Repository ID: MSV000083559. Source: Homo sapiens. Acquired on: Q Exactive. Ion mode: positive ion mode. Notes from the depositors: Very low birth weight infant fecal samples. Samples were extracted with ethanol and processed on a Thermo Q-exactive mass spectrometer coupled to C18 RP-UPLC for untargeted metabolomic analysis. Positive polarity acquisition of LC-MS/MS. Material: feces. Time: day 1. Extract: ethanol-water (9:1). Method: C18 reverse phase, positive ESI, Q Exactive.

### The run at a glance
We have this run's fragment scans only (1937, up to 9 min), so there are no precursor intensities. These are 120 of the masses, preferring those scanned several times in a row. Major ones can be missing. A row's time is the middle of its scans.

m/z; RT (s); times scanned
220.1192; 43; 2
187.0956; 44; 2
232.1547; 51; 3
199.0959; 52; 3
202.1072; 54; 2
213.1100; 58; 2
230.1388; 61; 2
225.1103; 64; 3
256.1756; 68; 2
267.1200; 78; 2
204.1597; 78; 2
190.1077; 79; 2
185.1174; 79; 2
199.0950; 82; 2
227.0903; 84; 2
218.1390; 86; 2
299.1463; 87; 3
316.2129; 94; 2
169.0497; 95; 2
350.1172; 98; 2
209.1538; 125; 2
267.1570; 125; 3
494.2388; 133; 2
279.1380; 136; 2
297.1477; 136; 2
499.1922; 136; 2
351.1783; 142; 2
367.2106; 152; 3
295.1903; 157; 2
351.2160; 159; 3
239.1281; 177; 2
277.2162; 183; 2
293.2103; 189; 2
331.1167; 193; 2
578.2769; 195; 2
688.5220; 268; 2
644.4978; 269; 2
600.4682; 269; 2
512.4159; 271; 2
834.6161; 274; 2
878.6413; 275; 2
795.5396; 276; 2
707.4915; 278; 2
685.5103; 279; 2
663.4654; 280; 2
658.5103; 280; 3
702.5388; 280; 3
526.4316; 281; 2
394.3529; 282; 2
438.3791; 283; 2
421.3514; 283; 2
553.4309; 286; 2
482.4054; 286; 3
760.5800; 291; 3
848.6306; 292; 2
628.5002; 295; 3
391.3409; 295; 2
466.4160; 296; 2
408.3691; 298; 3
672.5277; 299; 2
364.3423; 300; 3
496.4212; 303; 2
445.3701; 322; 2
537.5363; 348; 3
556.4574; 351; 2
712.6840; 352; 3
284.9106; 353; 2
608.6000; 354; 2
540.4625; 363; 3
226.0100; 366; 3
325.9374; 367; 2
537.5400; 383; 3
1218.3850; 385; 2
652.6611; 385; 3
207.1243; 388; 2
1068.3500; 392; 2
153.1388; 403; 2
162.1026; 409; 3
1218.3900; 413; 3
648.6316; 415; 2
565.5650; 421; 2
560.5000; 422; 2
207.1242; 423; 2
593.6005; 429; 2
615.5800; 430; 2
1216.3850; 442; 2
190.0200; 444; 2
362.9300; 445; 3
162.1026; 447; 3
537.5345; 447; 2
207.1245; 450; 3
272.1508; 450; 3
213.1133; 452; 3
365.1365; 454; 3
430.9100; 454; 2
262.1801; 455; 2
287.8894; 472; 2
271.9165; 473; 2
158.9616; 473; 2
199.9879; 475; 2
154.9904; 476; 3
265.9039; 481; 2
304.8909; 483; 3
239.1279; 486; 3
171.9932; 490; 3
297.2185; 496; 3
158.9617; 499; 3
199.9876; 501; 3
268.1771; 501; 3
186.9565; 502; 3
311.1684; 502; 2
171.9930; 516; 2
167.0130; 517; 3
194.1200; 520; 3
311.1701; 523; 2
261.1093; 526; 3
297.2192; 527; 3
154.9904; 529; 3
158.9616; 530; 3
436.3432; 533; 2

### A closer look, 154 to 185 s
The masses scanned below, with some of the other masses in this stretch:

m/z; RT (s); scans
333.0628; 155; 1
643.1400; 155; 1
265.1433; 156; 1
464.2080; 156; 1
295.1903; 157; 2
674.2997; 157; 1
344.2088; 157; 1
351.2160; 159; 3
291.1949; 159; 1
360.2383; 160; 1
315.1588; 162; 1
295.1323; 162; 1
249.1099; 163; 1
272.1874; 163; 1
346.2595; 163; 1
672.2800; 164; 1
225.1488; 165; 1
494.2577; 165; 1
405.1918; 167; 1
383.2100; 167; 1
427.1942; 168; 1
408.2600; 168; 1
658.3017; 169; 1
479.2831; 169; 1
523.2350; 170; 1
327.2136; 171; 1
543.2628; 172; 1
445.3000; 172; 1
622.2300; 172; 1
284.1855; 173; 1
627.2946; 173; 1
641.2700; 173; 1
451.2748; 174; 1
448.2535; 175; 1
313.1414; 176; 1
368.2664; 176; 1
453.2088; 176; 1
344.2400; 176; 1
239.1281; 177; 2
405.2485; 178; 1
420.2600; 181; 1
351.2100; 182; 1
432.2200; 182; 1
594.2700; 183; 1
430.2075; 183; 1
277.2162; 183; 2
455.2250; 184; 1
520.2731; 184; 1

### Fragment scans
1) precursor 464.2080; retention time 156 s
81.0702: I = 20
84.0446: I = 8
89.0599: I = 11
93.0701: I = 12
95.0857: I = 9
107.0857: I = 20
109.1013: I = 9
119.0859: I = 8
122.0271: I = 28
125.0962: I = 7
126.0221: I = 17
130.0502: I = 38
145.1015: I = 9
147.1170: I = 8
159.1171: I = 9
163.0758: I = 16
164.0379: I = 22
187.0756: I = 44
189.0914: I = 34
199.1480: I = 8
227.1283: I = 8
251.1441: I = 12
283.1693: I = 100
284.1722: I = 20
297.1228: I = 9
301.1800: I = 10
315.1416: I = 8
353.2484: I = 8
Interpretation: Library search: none. Tentative formulas, best first: C19H34N3O8S+ 0.17. Low-mass fragments fit 159.1171 C12H15+, 147.1170 C11H15+, 145.1015 C11H13+, 130.0502 C5H8NO3+, 119.0859 C9H11+, 109.1013 C8H13+, 107.0857 C8H11+, 95.0857 C7H11+, 93.0701 C7H9+, 89.0599 C4H9O2+, 84.0446 C4H6NO+, 81.0702 C6H9+.

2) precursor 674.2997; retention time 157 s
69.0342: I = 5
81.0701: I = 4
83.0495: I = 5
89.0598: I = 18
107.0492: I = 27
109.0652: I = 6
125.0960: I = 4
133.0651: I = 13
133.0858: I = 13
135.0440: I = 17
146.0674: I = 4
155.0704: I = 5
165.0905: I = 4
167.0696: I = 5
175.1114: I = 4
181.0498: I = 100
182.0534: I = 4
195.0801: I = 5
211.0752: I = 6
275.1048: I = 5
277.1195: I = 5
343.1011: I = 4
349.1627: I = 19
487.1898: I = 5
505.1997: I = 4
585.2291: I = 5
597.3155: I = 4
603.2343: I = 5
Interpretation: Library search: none. No confident formula. Low-mass fragments fit 109.0652 C7H9O+, 89.0598 C4H9O2+, 83.0495 C5H7O+, 69.0342 C4H5O+.

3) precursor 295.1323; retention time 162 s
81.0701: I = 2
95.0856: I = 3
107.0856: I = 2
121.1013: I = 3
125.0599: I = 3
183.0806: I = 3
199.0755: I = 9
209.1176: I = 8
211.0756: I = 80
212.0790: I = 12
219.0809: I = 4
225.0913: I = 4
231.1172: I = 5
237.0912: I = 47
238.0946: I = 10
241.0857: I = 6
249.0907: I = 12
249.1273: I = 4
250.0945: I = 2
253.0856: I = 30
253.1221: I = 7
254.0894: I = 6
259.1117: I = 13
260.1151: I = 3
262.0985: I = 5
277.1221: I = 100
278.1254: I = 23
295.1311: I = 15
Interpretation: Ion C19H19O3+, likely [M+H]+ of C19H18O3; structure open. Estimated probability 0.89.
Ranked candidates for C19H18O3 [M+H]+:
  O=C1C=CCCc2ccc(O)c(c2)-c2cc(ccc2O)CC1 (0.08)
  O=C1C=CCCCc2ccc(O)c(c2)-c2cc(ccc2O)C1 (0.07)
  O=C1C=CCc2ccc(O)c(c2)-c2cc(ccc2O)CCC1 (0.04)
  none of these (0.81)
Peak formulas, by exact mass:
  m/z 199.0755 C13H11O2+ loss of C6H8O
  m/z 211.0756 C14H11O2+ loss of C5H8O
  m/z 219.0809 C16H11O+ loss of C3H8O2
  m/z 225.0913 C15H13O2+ loss of C4H6O
  m/z 231.1172 C18H15+ loss of CH2O2 + H2O
  m/z 237.0912 C16H13O2+ loss of C3H6O
  m/z 241.0857 C15H13O3+ loss of C4H6
  m/z 249.0907 C17H13O2+ loss of C2H6O
  m/z 253.0856 C16H13O3+ loss of C3H6
  m/z 253.1221 C17H17O2+ loss of C2H2O
  m/z 259.1117 C19H15O+ loss of 2 H2O
  m/z 277.1221 C19H17O2+ loss of H2O
  m/z 295.1311 C19H19O3+ (precursor)

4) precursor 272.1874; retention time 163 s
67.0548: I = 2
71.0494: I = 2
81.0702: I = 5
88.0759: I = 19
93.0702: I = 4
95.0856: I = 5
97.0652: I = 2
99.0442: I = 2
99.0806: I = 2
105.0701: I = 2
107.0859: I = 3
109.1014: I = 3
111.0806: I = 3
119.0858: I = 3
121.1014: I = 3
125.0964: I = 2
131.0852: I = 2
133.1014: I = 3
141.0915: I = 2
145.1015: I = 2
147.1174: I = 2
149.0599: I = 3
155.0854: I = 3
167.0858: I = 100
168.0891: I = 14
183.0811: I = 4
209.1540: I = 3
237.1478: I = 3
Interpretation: Ion C14H26NO4+, likely [M+NH4]+ of C14H22O4; structure open. Some main peaks are unassigned, so the spectrum may be mixed.

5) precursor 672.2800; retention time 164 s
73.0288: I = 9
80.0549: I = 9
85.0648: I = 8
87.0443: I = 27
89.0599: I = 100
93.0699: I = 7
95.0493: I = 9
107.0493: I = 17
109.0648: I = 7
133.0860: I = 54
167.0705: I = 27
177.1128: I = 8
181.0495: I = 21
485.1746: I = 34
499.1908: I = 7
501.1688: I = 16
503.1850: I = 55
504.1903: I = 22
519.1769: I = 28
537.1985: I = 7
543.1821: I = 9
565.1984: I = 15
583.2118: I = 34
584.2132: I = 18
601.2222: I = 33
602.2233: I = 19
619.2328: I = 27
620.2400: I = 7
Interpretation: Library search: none. No confident formula. Low-mass fragments fit 93.0699 C7H9+, 89.0599 C4H9O2+, 87.0443 C4H7O2+, 73.0288 C3H5O2+.

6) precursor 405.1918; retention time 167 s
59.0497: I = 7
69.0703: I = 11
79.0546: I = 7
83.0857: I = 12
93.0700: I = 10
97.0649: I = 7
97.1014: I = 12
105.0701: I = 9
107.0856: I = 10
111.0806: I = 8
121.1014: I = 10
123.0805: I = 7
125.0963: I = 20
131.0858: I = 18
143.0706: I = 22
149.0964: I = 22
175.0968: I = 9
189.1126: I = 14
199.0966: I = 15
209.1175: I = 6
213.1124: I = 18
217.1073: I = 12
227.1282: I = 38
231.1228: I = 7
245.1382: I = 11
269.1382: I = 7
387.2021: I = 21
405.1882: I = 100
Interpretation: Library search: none. Tentative formulas, best first: C22H29O7+ 0.32. Low-mass fragments fit 131.0858 C10H11+, 121.1014 C9H13+, 107.0856 C8H11+, 105.0701 C8H9+, 97.1014 C7H13+, 93.0700 C7H9+, 83.0857 C6H11+, 79.0546 C6H7+, 69.0703 C5H9+, 59.0497 C3H7O+.

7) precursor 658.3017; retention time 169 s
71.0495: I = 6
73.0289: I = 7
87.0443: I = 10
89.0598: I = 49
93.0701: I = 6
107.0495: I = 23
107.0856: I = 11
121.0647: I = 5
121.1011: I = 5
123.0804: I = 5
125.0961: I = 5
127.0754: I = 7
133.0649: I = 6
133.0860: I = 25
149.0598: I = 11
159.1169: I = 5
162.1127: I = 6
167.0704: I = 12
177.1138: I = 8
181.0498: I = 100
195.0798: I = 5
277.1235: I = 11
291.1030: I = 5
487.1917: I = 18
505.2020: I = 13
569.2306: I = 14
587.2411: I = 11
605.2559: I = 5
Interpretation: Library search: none. No confident formula. Low-mass fragments fit 159.1169 C12H15+, 121.1011 C9H13+, 107.0856 C8H11+, 107.0495 C7H7O+, 93.0701 C7H9+, 89.0598 C4H9O2+, 87.0443 C4H7O2+, 73.0289 C3H5O2+, 71.0495 C4H7O+.

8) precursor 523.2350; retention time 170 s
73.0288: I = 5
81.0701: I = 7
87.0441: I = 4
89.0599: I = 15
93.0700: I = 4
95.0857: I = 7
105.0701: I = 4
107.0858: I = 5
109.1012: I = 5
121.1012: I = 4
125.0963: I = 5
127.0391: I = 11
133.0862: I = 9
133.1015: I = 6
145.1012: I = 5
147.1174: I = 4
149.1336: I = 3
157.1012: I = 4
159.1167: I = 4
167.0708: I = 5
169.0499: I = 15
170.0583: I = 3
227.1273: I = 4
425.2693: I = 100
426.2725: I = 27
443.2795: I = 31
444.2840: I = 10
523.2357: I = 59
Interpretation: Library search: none. No confident formula. Precursor loses SO3 to 443.2795. Low-mass fragments fit 145.1012 C11H13+, 133.1015 C10H13+, 95.0857 C7H11+, 89.0599 C4H9O2+, 81.0701 C6H9+, 73.0288 C3H5O2+.

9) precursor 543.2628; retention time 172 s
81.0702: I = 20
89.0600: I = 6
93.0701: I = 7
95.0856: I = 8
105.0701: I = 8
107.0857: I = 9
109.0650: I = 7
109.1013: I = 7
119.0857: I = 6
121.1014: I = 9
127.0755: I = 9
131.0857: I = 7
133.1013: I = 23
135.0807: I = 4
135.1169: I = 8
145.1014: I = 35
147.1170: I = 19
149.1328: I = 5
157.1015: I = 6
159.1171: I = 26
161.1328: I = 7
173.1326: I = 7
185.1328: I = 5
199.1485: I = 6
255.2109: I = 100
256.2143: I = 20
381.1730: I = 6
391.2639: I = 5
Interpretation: Best ion formula, uncertain: C27H43O9S+. Estimated probability 0.50.
Peak formulas, by exact mass:
  m/z 81.0702 C6H9+
  m/z 89.0600 C4H9O2+
  m/z 93.0701 C7H9+
  m/z 95.0856 C7H11+
  m/z 105.0701 C8H9+
  m/z 107.0857 C8H11+
  m/z 109.0650 C7H9O+
  m/z 109.1013 C8H13+
  m/z 119.0857 C9H11+
  m/z 121.1014 C9H13+
  m/z 127.0755 C7H11O2+
  m/z 131.0857 C10H11+
  m/z 133.1013 C10H13+
  m/z 135.0807 C9H11O+
  m/z 135.1169 C10H15+
  m/z 145.1014 C11H13+
  m/z 147.1170 C11H15+
  m/z 149.1328 C11H17+
  m/z 157.1015 C12H13+
  m/z 159.1171 C12H15+
  m/z 161.1328 C12H17+
  m/z 173.1326 C13H17+
  m/z 185.1328 C14H17+
  m/z 199.1485 C15H19+
  m/z 255.2109 C19H27+
  m/z 381.1730 C20H29O5S+

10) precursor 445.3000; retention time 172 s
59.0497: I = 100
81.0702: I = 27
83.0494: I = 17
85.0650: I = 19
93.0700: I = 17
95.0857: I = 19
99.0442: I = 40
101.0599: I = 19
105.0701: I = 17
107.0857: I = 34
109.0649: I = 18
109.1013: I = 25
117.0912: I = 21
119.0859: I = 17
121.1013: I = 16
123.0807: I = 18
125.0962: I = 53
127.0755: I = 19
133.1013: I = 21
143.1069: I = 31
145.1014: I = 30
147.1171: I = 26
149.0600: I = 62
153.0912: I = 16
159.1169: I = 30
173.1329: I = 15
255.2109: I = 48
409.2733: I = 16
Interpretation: Best ion formula, uncertain: C21H41N4O6+. The call may need more than this one scan. Estimated probability 0.54.
Peak formulas, by exact mass:
  m/z 59.0497 C3H7O+
  m/z 81.0702 C6H9+
  m/z 83.0494 C5H7O+
  m/z 85.0650 C5H9O+
  m/z 93.0700 C7H9+
  m/z 95.0857 C7H11+
  m/z 99.0442 C5H7O2+
  m/z 101.0599 C5H9O2+
  m/z 105.0701 C8H9+
  m/z 107.0857 C8H11+
  m/z 109.0649 C7H9O+
  m/z 109.1013 C8H13+
  m/z 117.0912 C6H13O2+
  m/z 119.0859 C9H11+
  m/z 121.1013 C9H13+
  m/z 123.0807 C8H11O+
  m/z 125.0962 C8H13O+
  m/z 127.0755 C7H11O2+
  m/z 133.1013 C10H13+
  m/z 143.1069 C8H15O2+
  m/z 145.1014 C11H13+
  m/z 147.1171 C11H15+
  m/z 149.0600 C9H9O2+
  m/z 153.0912 C9H13O2+
  m/z 159.1169 C12H15+
  m/z 173.1329 C13H17+
  m/z 255.2109 C19H27+

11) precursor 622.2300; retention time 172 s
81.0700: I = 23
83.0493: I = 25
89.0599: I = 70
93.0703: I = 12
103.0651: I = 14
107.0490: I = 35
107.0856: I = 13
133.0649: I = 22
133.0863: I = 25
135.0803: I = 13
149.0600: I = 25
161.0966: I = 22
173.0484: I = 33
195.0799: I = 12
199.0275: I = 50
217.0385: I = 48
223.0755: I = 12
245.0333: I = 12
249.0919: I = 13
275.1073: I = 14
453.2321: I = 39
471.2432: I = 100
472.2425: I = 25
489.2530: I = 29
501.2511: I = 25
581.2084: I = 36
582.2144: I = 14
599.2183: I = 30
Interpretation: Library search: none. No confident formula. Low-mass fragments fit 107.0856 C8H11+, 93.0703 C7H9+, 89.0599 C4H9O2+, 81.0700 C6H9+.

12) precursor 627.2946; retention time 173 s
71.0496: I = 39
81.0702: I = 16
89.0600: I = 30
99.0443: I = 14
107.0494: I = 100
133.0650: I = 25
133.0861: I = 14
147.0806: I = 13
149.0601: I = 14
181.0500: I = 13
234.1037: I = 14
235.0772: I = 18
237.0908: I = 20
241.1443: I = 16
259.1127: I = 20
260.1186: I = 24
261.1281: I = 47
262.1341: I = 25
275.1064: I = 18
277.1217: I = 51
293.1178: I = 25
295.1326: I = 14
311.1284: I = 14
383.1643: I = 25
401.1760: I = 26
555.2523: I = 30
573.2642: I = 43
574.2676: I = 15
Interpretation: Best ion formula, uncertain: C38H43O8+. Estimated probability 0.76.
Peak formulas, by exact mass:
  m/z 71.0496 C4H7O+
  m/z 81.0702 C6H9+
  m/z 99.0443 C5H7O2+
  m/z 107.0494 C7H7O+
  m/z 133.0650 C9H9O+
  m/z 147.0806 C10H11O+
  m/z 149.0601 C9H9O2+
  m/z 181.0500 C9H9O4+
  m/z 234.1037 C17H14O+•
  m/z 235.0772 C16H11O2+
  m/z 237.0908 C16H13O2+
  m/z 241.1443 C13H21O4+
  m/z 259.1127 C19H15O+
  m/z 260.1186 C19H16O+•
  m/z 261.1281 C19H17O+
  m/z 262.1341 C19H18O+•
  m/z 275.1064 C19H15O2+
  m/z 277.1217 C19H17O2+
  m/z 293.1178 C19H17O3+
  m/z 295.1326 C19H19O3+
  m/z 311.1284 C19H19O4+
  m/z 383.1643 C26H23O3+
  m/z 401.1760 C26H25O4+
  m/z 555.2523 C38H35O4+
  m/z 573.2642 C38H37O5+ loss of 3 H2O

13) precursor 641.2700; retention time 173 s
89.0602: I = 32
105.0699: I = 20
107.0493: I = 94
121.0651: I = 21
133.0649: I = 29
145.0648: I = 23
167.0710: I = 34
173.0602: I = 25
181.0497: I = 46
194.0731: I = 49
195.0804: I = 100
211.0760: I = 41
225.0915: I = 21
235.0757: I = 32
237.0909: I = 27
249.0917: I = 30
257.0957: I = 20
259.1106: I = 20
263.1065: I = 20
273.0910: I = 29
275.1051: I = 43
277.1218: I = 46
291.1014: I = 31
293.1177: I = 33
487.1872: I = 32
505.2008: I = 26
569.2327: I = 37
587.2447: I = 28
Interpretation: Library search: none. No confident formula. Low-mass fragments fit 105.0699 C8H9+, 89.0602 C4H9O2+.

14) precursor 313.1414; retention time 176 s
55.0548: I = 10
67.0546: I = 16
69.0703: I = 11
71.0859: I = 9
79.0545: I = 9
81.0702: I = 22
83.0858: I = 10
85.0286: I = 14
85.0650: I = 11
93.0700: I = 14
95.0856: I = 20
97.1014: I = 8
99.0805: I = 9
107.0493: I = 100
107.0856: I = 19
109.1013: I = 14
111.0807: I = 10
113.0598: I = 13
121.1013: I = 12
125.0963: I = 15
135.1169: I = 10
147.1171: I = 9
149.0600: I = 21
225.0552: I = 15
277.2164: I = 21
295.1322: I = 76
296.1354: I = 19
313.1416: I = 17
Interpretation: Best ion formula, uncertain: C17H22NaO4+. Estimated probability 0.78.
Peak formulas, by exact mass:
  m/z 55.0548 C4H7+
  m/z 67.0546 C5H7+
  m/z 69.0703 C5H9+
  m/z 71.0859 C5H11+
  m/z 79.0545 C6H7+
  m/z 81.0702 C6H9+
  m/z 83.0858 C6H11+
  m/z 85.0286 C4H5O2+
  m/z 85.0650 C5H9O+
  m/z 93.0700 C7H9+
  m/z 95.0856 C7H11+
  m/z 97.1014 C7H13+
  m/z 99.0805 C6H11O+
  m/z 107.0493 C7H7O+
  m/z 107.0856 C8H11+
  m/z 109.1013 C8H13+
  m/z 111.0807 C7H11O+
  m/z 113.0598 C6H9O2+
  m/z 121.1013 C9H13+
  m/z 125.0963 C8H13O+
  m/z 135.1169 C10H15+
  m/z 147.1171 C11H15+
  m/z 149.0600 C9H9O2+
  m/z 295.1322 C17H20NaO3+ loss of H2O
  m/z 313.1416 C17H22NaO4+ (precursor)

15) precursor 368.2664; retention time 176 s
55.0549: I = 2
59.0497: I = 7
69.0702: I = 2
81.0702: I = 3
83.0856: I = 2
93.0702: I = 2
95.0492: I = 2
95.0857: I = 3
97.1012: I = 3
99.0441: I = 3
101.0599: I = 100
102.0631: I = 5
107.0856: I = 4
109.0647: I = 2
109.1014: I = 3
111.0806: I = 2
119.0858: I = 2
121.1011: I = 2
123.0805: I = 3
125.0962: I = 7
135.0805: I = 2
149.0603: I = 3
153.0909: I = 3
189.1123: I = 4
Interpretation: Ion C17H38NO7+, likely [M+NH4]+ of C17H34O7; structure open. Estimated probability 0.80.
Peak formulas, by exact mass:
  m/z 59.0497 C3H7O+
  m/z 101.0599 C5H9O2+
  m/z 125.0962 C8H13O+

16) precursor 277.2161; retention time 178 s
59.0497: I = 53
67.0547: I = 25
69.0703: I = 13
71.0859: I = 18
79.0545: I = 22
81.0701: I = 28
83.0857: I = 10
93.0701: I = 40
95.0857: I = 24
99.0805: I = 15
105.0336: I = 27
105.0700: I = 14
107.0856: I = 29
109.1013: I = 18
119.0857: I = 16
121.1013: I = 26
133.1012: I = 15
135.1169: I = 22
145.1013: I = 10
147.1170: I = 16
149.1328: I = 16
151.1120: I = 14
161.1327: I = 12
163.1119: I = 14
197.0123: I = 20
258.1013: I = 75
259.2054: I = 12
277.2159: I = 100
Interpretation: Ion formula C18H29O2+; adduct and structure open. Estimated probability 0.98.
Peak formulas, by exact mass:
  m/z 59.0497 C3H7O+
  m/z 67.0547 C5H7+
  m/z 69.0703 C5H9+
  m/z 71.0859 C5H11+
  m/z 79.0545 C6H7+
  m/z 81.0701 C6H9+
  m/z 83.0857 C6H11+
  m/z 93.0701 C7H9+
  m/z 95.0857 C7H11+
  m/z 99.0805 C6H11O+
  m/z 105.0336 C7H5O+
  m/z 105.0700 C8H9+
  m/z 107.0856 C8H11+
  m/z 109.1013 C8H13+
  m/z 119.0857 C9H11+
  m/z 121.1013 C9H13+
  m/z 133.1012 C10H13+
  m/z 135.1169 C10H15+
  m/z 145.1013 C11H13+
  m/z 147.1170 C11H15+
  m/z 149.1328 C11H17+
  m/z 151.1120 C10H15O+
  m/z 161.1327 C12H17+
  m/z 163.1119 C11H15O+
  m/z 259.2054 C18H27O+ loss of H2O
  m/z 277.2159 C18H29O2+ (precursor)

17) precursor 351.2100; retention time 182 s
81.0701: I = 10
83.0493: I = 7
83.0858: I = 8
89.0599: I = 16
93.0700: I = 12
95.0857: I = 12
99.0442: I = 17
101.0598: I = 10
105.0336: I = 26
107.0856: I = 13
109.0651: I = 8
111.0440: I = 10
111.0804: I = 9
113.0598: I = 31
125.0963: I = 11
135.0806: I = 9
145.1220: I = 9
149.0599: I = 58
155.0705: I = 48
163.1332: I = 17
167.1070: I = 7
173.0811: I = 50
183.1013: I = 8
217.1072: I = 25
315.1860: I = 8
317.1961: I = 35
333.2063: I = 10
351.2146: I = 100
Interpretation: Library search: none. No confident formula. Low-mass fragments fit 163.1332 C8H19O3+, 107.0856 C8H11+, 95.0857 C7H11+, 93.0700 C7H9+, 89.0599 C4H9O2+, 83.0858 C6H11+, 81.0701 C6H9+.

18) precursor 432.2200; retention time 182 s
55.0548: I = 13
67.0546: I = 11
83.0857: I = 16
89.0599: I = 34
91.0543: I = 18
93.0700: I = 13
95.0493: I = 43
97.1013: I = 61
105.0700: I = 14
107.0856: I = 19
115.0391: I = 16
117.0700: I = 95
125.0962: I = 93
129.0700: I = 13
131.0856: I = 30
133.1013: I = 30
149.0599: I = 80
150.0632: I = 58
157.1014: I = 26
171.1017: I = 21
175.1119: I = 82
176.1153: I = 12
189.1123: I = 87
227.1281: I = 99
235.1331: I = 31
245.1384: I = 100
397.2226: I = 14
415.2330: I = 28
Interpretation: Best ion formula, uncertain: C20H34NO9+. This scan alone may not settle the call. Estimated probability 0.73.
Peak formulas, by exact mass:
  m/z 55.0548 C4H7+
  m/z 67.0546 C5H7+
  m/z 83.0857 C6H11+
  m/z 89.0599 C4H9O2+
  m/z 91.0543 C7H7+
  m/z 93.0700 C7H9+
  m/z 95.0493 C6H7O+
  m/z 97.1013 C7H13+
  m/z 105.0700 C8H9+
  m/z 107.0856 C8H11+
  m/z 115.0391 C5H7O3+
  m/z 117.0700 C9H9+
  m/z 125.0962 C8H13O+
  m/z 129.0700 C10H9+
  m/z 131.0856 C10H11+
  m/z 133.1013 C10H13+
  m/z 149.0599 C9H9O2+
  m/z 157.1014 C12H13+
  m/z 171.1017 C9H15O3+
  m/z 175.1119 C12H15O+
  m/z 189.1123 C9H17O4+
  m/z 227.1281 C12H19O4+
  m/z 235.1331 C14H19O3+
  m/z 245.1384 C12H21O5+

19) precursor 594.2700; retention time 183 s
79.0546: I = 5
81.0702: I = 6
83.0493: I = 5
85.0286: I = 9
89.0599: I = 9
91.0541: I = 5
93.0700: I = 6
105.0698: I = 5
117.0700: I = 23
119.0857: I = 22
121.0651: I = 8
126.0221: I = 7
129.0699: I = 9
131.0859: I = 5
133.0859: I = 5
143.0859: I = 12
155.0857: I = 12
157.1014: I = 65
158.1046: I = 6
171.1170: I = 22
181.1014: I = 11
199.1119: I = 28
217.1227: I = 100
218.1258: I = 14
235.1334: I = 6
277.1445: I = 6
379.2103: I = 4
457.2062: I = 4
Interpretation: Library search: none. No confident formula. Low-mass fragments fit 171.1170 C13H15+, 157.1014 C12H13+, 155.0857 C12H11+, 143.0859 C11H11+, 129.0699 C10H9+, 119.0857 C9H11+, 117.0700 C9H9+, 93.0700 C7H9+, 91.0541 C7H7+, 89.0599 C4H9O2+, 85.0286 C4H5O2+, 81.0702 C6H9+.

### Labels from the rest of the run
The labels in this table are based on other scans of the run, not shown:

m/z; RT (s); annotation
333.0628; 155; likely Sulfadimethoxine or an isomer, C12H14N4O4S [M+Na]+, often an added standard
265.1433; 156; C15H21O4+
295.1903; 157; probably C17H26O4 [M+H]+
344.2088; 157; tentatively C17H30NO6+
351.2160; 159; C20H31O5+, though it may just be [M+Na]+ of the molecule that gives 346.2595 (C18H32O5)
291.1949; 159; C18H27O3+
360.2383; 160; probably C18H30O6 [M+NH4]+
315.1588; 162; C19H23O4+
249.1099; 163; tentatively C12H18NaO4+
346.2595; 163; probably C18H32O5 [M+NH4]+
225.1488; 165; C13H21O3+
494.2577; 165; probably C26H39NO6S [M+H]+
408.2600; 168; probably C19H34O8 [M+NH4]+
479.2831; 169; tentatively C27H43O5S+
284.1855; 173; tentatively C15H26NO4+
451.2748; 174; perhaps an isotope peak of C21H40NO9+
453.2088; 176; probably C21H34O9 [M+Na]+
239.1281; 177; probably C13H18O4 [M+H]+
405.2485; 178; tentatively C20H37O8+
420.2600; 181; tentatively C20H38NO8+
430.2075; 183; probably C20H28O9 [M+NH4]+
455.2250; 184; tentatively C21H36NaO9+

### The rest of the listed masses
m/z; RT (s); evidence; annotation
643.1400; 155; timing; probably [2M+Na]+ of the molecule that gives 333.0628 (likely Sulfadimethoxine or an isomer), often an added standard
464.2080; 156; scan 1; no label
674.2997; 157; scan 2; no label
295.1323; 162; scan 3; probably C19H18O3 [M+H]+
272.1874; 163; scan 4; probably C14H22O4 [M+NH4]+ (the spectrum may be mixed)
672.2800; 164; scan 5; no label
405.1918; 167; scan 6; no label
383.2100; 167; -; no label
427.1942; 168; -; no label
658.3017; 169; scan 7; no label
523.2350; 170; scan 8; no label
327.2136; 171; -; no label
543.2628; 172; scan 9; tentatively C27H43O9S+
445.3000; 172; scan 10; tentatively C21H41N4O6+
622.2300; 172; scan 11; no label
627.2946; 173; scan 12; tentatively C38H43O8+
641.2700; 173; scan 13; no label
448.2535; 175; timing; probably [M+NH4]+ of the molecule that gives 453.2088 (C21H34O9)
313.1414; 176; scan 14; tentatively C17H22NaO4+
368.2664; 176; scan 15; probably C17H34O7 [M+NH4]+
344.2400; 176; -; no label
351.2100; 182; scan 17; no label
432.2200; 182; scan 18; tentatively C20H34NO9+
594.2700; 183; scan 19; no label
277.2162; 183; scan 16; C18H29O2+
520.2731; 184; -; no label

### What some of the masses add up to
- At 155 s, 2 masses probably come from one molecule, likely Sulfadimethoxine or an isomer (C12H14N4O4S), often an added standard: 333.0628 [M+Na]+ and 643.1400 [2M+Na]+.
- At 176 s, 2 masses probably come from one molecule, C21H34O9: 453.2088 [M+Na]+ and 448.2535 [M+NH4]+.